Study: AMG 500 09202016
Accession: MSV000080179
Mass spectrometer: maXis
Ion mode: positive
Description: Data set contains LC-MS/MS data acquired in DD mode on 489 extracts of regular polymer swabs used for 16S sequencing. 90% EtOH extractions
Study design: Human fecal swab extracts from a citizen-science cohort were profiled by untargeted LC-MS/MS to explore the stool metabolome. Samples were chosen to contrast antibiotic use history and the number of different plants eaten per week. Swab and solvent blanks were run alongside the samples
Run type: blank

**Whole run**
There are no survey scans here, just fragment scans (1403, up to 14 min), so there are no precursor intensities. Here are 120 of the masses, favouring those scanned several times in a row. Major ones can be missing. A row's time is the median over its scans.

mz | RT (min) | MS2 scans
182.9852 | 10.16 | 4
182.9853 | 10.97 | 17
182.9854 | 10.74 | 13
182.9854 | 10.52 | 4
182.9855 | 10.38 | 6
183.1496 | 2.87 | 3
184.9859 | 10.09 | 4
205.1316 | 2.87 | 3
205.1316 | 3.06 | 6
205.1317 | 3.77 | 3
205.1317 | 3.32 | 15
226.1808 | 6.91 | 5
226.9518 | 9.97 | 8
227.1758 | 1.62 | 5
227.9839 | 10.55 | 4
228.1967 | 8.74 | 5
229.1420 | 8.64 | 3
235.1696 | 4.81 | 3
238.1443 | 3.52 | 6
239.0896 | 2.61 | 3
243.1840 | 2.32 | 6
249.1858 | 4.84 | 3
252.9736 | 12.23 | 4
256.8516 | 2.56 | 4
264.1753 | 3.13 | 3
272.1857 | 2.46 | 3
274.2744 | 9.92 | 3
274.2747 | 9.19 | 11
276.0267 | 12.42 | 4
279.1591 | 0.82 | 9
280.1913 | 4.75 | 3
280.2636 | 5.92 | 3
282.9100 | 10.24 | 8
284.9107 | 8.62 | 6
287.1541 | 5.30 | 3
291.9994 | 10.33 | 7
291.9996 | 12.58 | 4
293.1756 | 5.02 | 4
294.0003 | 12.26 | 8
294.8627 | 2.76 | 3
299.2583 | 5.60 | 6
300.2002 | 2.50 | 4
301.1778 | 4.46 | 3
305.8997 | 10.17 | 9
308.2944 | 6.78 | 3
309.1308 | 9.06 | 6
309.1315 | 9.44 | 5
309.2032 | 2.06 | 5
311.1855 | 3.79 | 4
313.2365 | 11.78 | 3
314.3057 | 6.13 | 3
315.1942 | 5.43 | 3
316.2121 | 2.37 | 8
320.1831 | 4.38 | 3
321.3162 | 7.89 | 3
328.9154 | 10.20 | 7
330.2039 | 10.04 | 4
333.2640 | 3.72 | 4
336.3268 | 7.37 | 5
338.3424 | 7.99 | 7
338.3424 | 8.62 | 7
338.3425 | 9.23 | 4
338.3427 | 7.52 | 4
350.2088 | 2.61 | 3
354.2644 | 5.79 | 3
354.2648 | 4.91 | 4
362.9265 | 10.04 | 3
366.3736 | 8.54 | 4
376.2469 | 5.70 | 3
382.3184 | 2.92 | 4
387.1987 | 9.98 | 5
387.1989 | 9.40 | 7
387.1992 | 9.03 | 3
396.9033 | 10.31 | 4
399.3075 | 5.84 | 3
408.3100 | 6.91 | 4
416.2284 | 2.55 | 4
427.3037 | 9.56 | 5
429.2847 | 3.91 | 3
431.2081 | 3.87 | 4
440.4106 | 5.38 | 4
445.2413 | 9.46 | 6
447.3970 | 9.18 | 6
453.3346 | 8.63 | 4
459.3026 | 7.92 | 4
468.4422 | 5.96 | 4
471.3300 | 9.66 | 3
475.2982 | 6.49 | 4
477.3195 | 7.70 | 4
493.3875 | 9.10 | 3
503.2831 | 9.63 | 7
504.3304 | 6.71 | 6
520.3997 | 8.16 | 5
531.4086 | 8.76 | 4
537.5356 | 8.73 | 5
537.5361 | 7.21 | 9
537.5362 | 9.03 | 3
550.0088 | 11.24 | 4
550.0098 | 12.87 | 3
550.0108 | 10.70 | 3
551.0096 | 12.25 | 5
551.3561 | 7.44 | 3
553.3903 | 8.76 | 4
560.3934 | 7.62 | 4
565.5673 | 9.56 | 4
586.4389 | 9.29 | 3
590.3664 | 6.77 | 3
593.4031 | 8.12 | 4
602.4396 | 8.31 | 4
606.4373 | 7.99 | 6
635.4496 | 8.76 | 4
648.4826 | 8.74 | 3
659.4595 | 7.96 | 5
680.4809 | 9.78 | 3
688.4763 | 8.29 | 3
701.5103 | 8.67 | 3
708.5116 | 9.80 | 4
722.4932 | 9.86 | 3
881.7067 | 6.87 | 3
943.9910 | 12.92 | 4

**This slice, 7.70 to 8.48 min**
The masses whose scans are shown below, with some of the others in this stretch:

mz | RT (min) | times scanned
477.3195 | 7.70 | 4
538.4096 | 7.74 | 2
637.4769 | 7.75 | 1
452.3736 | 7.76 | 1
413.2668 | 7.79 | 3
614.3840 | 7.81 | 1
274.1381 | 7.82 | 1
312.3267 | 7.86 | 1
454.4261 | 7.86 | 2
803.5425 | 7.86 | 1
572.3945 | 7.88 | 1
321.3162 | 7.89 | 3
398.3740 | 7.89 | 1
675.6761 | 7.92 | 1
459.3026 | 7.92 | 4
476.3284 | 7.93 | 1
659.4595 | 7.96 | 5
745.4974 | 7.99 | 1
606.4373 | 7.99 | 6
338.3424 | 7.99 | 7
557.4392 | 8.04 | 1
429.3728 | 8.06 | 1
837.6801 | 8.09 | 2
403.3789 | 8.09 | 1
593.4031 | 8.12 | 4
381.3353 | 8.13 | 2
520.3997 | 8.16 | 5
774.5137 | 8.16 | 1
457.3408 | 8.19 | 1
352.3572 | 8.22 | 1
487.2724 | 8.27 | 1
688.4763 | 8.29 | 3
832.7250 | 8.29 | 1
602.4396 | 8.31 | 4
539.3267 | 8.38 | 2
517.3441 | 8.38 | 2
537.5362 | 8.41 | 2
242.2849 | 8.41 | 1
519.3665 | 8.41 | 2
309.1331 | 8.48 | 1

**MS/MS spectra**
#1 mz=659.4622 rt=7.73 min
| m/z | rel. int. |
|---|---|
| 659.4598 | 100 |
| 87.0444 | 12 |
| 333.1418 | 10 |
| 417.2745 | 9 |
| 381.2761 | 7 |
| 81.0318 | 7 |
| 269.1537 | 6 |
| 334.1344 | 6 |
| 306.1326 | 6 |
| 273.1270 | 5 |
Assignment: Best ion formula, uncertain: C36H64N2NaO7+. This spectrum alone may not be enough to confirm it.

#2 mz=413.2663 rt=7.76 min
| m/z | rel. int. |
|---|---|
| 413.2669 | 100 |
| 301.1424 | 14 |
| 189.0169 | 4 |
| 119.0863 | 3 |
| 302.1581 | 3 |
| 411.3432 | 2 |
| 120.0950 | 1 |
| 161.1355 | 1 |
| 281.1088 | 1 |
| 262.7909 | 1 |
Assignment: [M+Na]+ of C24H38O4; a weak lead is Diisooctyl phthalate, CC(C)CCCCCOC(=O)c1ccccc1C(=O)OCCCCCC(C)C or something close to it.

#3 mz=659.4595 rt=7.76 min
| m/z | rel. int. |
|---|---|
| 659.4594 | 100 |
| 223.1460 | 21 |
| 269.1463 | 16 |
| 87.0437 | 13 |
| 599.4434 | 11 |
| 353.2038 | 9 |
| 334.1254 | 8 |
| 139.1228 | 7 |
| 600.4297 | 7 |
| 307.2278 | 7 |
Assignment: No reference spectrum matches. No confident formula. Fragments with one fitting formula: 139.1228 C8H15N2+, 87.0437 C4H7O2+.

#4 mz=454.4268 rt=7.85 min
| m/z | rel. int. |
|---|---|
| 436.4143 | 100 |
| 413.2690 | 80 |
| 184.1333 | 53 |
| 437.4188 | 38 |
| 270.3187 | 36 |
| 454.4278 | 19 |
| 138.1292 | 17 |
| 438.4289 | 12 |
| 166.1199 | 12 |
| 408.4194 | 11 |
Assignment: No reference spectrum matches. No confident formula. Neutral losses: H2O to 436.4143, CH2O2 to 408.4194.

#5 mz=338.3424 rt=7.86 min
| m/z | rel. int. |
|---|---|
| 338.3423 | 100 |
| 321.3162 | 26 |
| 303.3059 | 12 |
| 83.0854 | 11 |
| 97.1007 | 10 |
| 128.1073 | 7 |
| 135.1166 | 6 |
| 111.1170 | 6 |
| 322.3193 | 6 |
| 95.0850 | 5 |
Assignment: Fragments: 321.3162 C22H41O+, 303.3059 C22H39+, 135.1166 C10H15+, 128.1073 C7H14NO+, 97.1007 C7H13+, 83.0854 C6H11+. Tentatively the lipid FA 22:1 amide (C22H43NO, [M+H]+).

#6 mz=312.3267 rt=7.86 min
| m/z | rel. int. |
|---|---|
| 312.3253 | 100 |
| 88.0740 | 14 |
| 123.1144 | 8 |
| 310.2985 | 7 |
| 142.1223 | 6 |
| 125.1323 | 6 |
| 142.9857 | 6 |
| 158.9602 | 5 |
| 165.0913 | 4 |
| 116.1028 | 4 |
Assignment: Fragments: 142.1223 C8H16NO+, 125.1323 C9H17+. Best ion formula, uncertain: C20H42NO+.

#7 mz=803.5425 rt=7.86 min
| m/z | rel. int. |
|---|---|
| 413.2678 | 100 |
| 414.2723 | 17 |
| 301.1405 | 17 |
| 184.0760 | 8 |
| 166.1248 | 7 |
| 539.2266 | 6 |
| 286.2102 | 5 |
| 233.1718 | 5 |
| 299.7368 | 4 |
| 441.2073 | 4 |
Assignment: Comes out with scan 2, and together they fit one molecule, C24H38O4, as [M+Na]+ there and [2M+Na]+ here. So this ion is probably C48H76NaO8+.

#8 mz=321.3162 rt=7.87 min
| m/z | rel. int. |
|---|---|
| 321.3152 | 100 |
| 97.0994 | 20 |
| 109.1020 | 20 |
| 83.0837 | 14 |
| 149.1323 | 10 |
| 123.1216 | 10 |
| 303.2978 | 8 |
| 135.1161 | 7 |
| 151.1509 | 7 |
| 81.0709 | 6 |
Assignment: Best ion formula, uncertain: C22H41O+. Another ion of the same compound would help confirm this.

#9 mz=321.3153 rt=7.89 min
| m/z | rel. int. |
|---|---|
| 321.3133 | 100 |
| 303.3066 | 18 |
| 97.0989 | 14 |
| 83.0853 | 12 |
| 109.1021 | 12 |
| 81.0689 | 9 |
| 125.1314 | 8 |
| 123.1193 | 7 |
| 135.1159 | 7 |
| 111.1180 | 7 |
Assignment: Composition C22H41O+; not identified further.

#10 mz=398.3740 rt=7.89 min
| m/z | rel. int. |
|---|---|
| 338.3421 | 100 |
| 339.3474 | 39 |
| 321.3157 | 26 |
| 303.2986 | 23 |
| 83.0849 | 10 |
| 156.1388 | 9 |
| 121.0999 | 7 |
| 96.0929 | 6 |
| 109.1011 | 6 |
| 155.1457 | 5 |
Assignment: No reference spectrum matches. Formula candidates: C23H48N3O2+ 0.32. Fragments with one fitting formula: 156.1388 C9H18NO+, 109.1011 C8H13+, 83.0849 C6H11+.

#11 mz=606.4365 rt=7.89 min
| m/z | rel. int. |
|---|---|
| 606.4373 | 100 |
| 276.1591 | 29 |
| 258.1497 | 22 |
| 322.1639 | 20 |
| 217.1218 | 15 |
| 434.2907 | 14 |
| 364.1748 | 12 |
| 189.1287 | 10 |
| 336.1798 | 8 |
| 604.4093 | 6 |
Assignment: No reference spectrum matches. No confident formula.

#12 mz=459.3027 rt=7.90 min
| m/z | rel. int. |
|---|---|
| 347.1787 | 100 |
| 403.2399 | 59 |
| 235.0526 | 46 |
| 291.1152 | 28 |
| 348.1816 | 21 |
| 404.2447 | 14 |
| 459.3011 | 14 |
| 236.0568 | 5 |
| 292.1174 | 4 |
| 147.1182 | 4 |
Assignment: C28H44O3P+; most likely C28H43O3P as [M+H]+. No structure assigned.
Candidates for C28H43O3P [M+H]+, with the chance of each: bis(2,4-ditert-butylphenyl) hydrogen phosphite, CC(C)(C)c1ccc(OP(O)Oc2ccc(C(C)(C)C)cc2C(C)(C)C)c(C(C)(C)C)c1 0.49 | bis(3,5-ditert-butylphenyl) hydrogen phosphite, CC(C)(C)c1cc(OP(O)Oc2cc(C(C)(C)C)cc(C(C)(C)C)c2)cc(C(C)(C)C)c1 0.03 | bis(3,4-ditert-butylphenyl) hydrogen phosphite, CC(C)(C)c1ccc(OP(O)Oc2ccc(C(C)(C)C)c(C(C)(C)C)c2)cc1C(C)(C)C 0.03 | something else 0.45

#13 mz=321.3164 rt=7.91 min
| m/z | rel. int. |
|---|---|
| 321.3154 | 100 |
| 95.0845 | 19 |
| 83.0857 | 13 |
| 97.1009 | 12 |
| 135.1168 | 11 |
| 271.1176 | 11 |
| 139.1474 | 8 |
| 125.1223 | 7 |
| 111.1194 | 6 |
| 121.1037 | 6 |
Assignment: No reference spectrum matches. Formula candidates: C22H41O+ 0.49. Fragments with one fitting formula: 139.1474 C10H19+, 135.1168 C10H15+, 97.1009 C7H13+, 83.0857 C6H11+.

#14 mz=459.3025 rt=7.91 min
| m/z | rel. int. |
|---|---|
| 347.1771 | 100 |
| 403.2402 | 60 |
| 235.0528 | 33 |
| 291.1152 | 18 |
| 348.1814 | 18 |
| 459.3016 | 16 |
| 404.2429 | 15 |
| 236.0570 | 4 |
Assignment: C28H44O3P+; most likely C28H43O3P as [M+H]+. No structure assigned. Likely class: Benzene and substituted derivatives.
Candidates for C28H43O3P [M+H]+, with the chance of each: bis(2,4-ditert-butylphenyl) hydrogen phosphite, CC(C)(C)c1ccc(OP(O)Oc2ccc(C(C)(C)C)cc2C(C)(C)C)c(C(C)(C)C)c1 0.49 | bis(3,5-ditert-butylphenyl) hydrogen phosphite, CC(C)(C)c1cc(OP(O)Oc2cc(C(C)(C)C)cc(C(C)(C)C)c2)cc(C(C)(C)C)c1 0.03 | bis(3,4-ditert-butylphenyl) hydrogen phosphite, CC(C)(C)c1ccc(OP(O)Oc2ccc(C(C)(C)C)c(C(C)(C)C)c2)cc1C(C)(C)C 0.03 | something else 0.45

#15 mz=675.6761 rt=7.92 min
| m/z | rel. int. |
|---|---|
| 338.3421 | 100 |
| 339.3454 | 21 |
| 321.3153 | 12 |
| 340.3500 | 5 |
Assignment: Comes out with scan 5, and together they fit one molecule, C22H43NO, as [M+H]+ there and [2M+H]+ here. The ion is then C44H87N2O2+.

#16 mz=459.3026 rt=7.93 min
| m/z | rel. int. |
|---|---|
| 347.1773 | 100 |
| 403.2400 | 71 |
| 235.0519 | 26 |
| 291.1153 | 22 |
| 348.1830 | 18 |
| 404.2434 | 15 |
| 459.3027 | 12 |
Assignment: C28H44O3P+; most likely C28H43O3P as [M+H]+. No structure assigned. Likely class: Benzene and substituted derivatives.
Candidates for C28H43O3P [M+H]+, with the chance of each: bis(2,4-ditert-butylphenyl) hydrogen phosphite, CC(C)(C)c1ccc(OP(O)Oc2ccc(C(C)(C)C)cc2C(C)(C)C)c(C(C)(C)C)c1 0.49 | bis(3,5-ditert-butylphenyl) hydrogen phosphite, CC(C)(C)c1cc(OP(O)Oc2cc(C(C)(C)C)cc(C(C)(C)C)c2)cc(C(C)(C)C)c1 0.03 | bis(3,4-ditert-butylphenyl) hydrogen phosphite, CC(C)(C)c1ccc(OP(O)Oc2ccc(C(C)(C)C)c(C(C)(C)C)c2)cc1C(C)(C)C 0.03 | something else 0.45

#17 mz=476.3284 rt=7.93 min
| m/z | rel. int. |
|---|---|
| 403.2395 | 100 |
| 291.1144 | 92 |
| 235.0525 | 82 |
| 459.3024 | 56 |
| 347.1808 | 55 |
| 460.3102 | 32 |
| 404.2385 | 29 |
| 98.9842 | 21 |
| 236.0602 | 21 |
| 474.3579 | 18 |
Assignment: Comes out with scan 12, and together they fit one molecule, C28H43O3P, as [M+H]+ there and [M+NH4]+ here. Peaks explained: 459.3024 C28H44O3P+, 403.2395 C24H36O3P+, 291.1144 C16H20O3P+. Tentatively bis(2,4-ditert-butylphenyl) hydrogen phosphite, CC(C)(C)c1ccc(OP(O)Oc2ccc(C(C)(C)C)cc2C(C)(C)C)c(C(C)(C)C)c1 (C28H43O3P, [M+NH4]+).
Candidates for C28H43O3P [M+NH4]+, with the chance of each: bis(2,4-ditert-butylphenyl) hydrogen phosphite, CC(C)(C)c1ccc(OP(O)Oc2ccc(C(C)(C)C)cc2C(C)(C)C)c(C(C)(C)C)c1 0.53 | something else 0.47

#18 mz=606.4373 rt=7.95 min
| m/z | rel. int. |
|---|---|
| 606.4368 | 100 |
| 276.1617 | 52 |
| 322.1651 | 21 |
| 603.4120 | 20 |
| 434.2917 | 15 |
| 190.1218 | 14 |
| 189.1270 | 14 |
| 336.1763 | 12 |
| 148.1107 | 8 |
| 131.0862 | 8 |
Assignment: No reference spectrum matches. No confident formula. Fragments with one fitting formula: 131.0862 C10H11+.

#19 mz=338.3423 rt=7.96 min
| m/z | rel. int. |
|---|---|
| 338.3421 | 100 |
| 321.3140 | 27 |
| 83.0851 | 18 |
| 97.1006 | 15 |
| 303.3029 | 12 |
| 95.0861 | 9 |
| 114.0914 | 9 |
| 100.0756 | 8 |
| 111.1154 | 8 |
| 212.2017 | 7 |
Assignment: Tentatively the lipid FA 22:1 amide (C22H43NO, [M+H]+).

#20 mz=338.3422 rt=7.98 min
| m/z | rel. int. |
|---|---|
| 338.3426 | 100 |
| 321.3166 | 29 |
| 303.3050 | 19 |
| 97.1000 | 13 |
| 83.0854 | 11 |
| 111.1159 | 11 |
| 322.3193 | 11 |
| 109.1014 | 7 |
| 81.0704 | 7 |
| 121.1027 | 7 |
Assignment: Assigned product ions: 321.3166 C22H41O+, 303.3050 C22H39+, 97.1000 C7H13+. Composition C22H44NO+; not identified further.

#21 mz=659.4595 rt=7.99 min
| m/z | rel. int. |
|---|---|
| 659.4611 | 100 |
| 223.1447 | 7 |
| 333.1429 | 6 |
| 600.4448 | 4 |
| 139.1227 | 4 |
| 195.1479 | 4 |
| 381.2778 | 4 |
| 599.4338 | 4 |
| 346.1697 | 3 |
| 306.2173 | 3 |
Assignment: Best ion formula, uncertain: C36H64N2NaO7+. This spectrum alone may not be enough to confirm it.

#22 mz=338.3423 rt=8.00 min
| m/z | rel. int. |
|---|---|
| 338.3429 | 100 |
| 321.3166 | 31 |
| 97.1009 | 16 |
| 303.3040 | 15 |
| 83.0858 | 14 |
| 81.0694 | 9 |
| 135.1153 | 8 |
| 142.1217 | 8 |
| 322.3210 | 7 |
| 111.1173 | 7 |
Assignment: Fragments: 321.3166 C22H41O+, 97.1009 C7H13+. Tentatively the lipid FA 22:1 amide (C22H43NO, [M+H]+).

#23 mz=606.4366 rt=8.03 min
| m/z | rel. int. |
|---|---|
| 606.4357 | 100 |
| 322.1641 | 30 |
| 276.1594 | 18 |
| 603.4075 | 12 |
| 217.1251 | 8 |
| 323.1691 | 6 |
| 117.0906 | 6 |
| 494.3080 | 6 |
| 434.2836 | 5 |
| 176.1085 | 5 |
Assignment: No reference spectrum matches. No confident formula.

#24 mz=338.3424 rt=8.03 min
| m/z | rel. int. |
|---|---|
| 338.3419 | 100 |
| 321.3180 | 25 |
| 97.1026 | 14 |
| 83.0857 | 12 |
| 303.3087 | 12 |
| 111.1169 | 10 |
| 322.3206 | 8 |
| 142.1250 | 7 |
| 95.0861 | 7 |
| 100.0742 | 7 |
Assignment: Tentatively the lipid FA 22:1 amide (C22H43NO, [M+H]+).

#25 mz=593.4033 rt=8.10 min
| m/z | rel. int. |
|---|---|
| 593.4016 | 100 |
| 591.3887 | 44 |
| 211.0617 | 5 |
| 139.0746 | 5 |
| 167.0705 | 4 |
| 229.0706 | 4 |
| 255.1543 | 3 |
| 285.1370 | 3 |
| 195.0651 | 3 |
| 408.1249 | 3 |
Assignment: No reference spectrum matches. No confident formula.

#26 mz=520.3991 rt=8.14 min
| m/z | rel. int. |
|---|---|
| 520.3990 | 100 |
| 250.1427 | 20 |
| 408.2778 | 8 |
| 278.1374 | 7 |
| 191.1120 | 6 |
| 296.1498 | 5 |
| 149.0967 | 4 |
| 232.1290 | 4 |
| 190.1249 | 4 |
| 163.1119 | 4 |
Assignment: Fragments: 296.1498 C15H22NO5+, 278.1374 C15H20NO4+, 250.1427 C14H20NO3+, 149.0967 C10H13O+. Best ion formula, uncertain: C31H54NO5+.

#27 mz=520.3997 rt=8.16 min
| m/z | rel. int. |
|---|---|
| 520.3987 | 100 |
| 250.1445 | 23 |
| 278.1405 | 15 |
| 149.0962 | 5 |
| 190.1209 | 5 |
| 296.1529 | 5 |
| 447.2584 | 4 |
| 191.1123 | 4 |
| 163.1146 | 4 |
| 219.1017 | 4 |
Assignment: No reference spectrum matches. No confident formula. Fragments with one fitting formula: 149.0962 C10H13O+.

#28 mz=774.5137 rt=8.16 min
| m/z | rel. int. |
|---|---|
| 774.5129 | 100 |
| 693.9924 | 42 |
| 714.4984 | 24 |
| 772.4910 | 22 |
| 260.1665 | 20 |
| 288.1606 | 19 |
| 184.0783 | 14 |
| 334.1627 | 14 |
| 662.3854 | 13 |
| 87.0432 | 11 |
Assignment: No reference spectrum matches. No confident formula. Fragments with one fitting formula: 87.0432 C4H7O2+.

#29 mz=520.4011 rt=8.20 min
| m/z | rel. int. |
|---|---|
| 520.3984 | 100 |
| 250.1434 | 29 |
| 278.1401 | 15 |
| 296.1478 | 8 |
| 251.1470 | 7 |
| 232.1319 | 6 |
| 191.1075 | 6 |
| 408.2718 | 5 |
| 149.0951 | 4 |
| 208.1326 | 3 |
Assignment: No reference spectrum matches. Formula candidates: C31H54NO5+ 0.61.

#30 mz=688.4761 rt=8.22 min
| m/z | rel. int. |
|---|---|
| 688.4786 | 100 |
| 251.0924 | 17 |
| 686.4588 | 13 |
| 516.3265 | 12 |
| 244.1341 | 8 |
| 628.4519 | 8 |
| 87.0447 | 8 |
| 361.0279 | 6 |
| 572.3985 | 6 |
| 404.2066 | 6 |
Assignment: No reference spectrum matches. No confident formula. Neutral losses: C2H4O2 to 628.4519. Fragments with one fitting formula: 87.0447 C4H7O2+.

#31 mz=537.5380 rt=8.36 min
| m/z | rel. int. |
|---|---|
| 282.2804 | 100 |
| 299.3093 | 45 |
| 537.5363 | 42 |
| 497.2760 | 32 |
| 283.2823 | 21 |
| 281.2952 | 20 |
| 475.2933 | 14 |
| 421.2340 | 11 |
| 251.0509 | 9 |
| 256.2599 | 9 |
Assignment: Best ion formula, uncertain: C34H69N2O2+. A better scan would help confirm this.

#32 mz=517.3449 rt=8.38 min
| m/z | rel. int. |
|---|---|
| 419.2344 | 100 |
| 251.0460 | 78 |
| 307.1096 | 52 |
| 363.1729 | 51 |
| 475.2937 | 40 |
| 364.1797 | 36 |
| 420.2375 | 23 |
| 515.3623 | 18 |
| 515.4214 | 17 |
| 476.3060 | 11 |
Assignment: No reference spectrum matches. No confident formula.

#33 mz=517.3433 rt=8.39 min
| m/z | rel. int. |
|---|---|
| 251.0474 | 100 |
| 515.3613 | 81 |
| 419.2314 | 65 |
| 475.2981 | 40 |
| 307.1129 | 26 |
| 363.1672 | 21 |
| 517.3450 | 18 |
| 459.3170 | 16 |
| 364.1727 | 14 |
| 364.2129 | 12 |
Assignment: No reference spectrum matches. No confident formula. Neutral losses: C3H6 to 475.2981.

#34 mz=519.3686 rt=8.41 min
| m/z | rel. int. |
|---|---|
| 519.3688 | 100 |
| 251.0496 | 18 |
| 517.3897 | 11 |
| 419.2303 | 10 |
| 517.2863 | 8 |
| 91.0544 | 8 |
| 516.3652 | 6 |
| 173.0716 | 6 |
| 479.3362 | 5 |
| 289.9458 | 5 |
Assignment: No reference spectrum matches. No confident formula. Fragments with one fitting formula: 91.0544 C7H7+. Often a marker: 91.0544 (benzyl or tropylium); isomers are possible.

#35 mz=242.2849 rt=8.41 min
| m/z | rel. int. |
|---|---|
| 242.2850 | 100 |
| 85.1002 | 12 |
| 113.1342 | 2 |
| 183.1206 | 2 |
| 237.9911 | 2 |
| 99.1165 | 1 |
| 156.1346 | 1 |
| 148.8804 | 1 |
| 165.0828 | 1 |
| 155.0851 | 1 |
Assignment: Composition C16H36N+; not identified further.

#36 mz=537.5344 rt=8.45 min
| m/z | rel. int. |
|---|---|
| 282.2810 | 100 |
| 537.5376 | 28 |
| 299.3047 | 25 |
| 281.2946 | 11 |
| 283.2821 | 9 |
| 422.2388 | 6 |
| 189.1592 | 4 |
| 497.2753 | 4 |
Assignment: Assigned ions: 299.3047 C18H39N2O+, 281.2946 C18H37N2+. Best ion formula, uncertain: C34H69N2O2+.

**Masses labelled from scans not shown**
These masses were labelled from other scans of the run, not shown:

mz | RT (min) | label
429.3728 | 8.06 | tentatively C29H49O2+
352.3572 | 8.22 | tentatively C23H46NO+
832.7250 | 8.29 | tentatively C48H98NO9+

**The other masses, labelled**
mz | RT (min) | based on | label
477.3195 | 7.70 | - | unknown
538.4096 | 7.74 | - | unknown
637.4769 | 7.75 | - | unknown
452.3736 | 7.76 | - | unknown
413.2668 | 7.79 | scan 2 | tentatively Diisooctyl phthalate or an isomer, C24H38O4 [M+Na]+, usually a lab contaminant
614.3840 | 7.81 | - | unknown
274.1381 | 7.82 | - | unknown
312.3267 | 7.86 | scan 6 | tentatively C20H42NO+
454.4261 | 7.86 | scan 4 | unknown
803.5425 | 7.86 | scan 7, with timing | probably [2M+Na]+ of the molecule that gives 413.2668 (tentatively Diisooctyl phthalate or an isomer), usually a lab contaminant
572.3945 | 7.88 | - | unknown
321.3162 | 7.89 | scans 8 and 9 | tentatively C22H41O+
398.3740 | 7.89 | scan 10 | unknown
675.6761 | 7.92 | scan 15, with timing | probably [2M+H]+ of the molecule that gives 338.3424 (tentatively FA 22:1 amide), usually a lab contaminant
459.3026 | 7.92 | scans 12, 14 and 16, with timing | probably [M+H]+ of the molecule that gives 476.3284 (C28H43O3P), usually a lab contaminant
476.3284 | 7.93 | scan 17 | tentatively bis(2,4-ditert-butylphenyl) hydrogen phosphite, C28H43O3P [M+NH4]+, usually a lab contaminant
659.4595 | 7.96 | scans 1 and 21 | tentatively C36H64N2NaO7+
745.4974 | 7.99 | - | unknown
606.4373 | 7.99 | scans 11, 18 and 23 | unknown
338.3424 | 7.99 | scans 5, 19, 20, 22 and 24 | tentatively FA 22:1 amide, C22H43NO [M+H]+, usually a lab contaminant
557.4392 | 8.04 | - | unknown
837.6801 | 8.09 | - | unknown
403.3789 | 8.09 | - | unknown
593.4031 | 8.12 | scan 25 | unknown
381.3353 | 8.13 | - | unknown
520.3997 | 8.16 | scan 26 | tentatively C31H54NO5+
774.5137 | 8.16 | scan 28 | unknown
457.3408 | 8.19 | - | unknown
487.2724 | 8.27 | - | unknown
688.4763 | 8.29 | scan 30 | unknown
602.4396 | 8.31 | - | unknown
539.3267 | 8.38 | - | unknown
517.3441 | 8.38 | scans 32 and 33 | unknown
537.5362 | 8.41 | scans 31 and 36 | tentatively C34H69N2O2+
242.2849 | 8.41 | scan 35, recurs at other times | C16H36N+ (perhaps background, or a peak's tail)
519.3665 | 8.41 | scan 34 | unknown
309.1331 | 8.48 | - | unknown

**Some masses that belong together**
- At 7.79 min, 2 masses probably come from one molecule, tentatively Diisooctyl phthalate or an isomer (C24H38O4), usually a lab contaminant: 413.2668 [M+Na]+ and 803.5425 [2M+Na]+.
- At 7.93 min, 2 masses probably come from one molecule, tentatively bis(2,4-ditert-butylphenyl) hydrogen phosphite (C28H43O3P), usually a lab contaminant: 476.3284 [M+NH4]+ and 459.3026 [M+H]+.
- At 7.99 min, 2 masses probably come from one molecule, tentatively FA 22:1 amide (C22H43NO), usually a lab contaminant: 338.3424 [M+H]+ and 675.6761 [2M+H]+.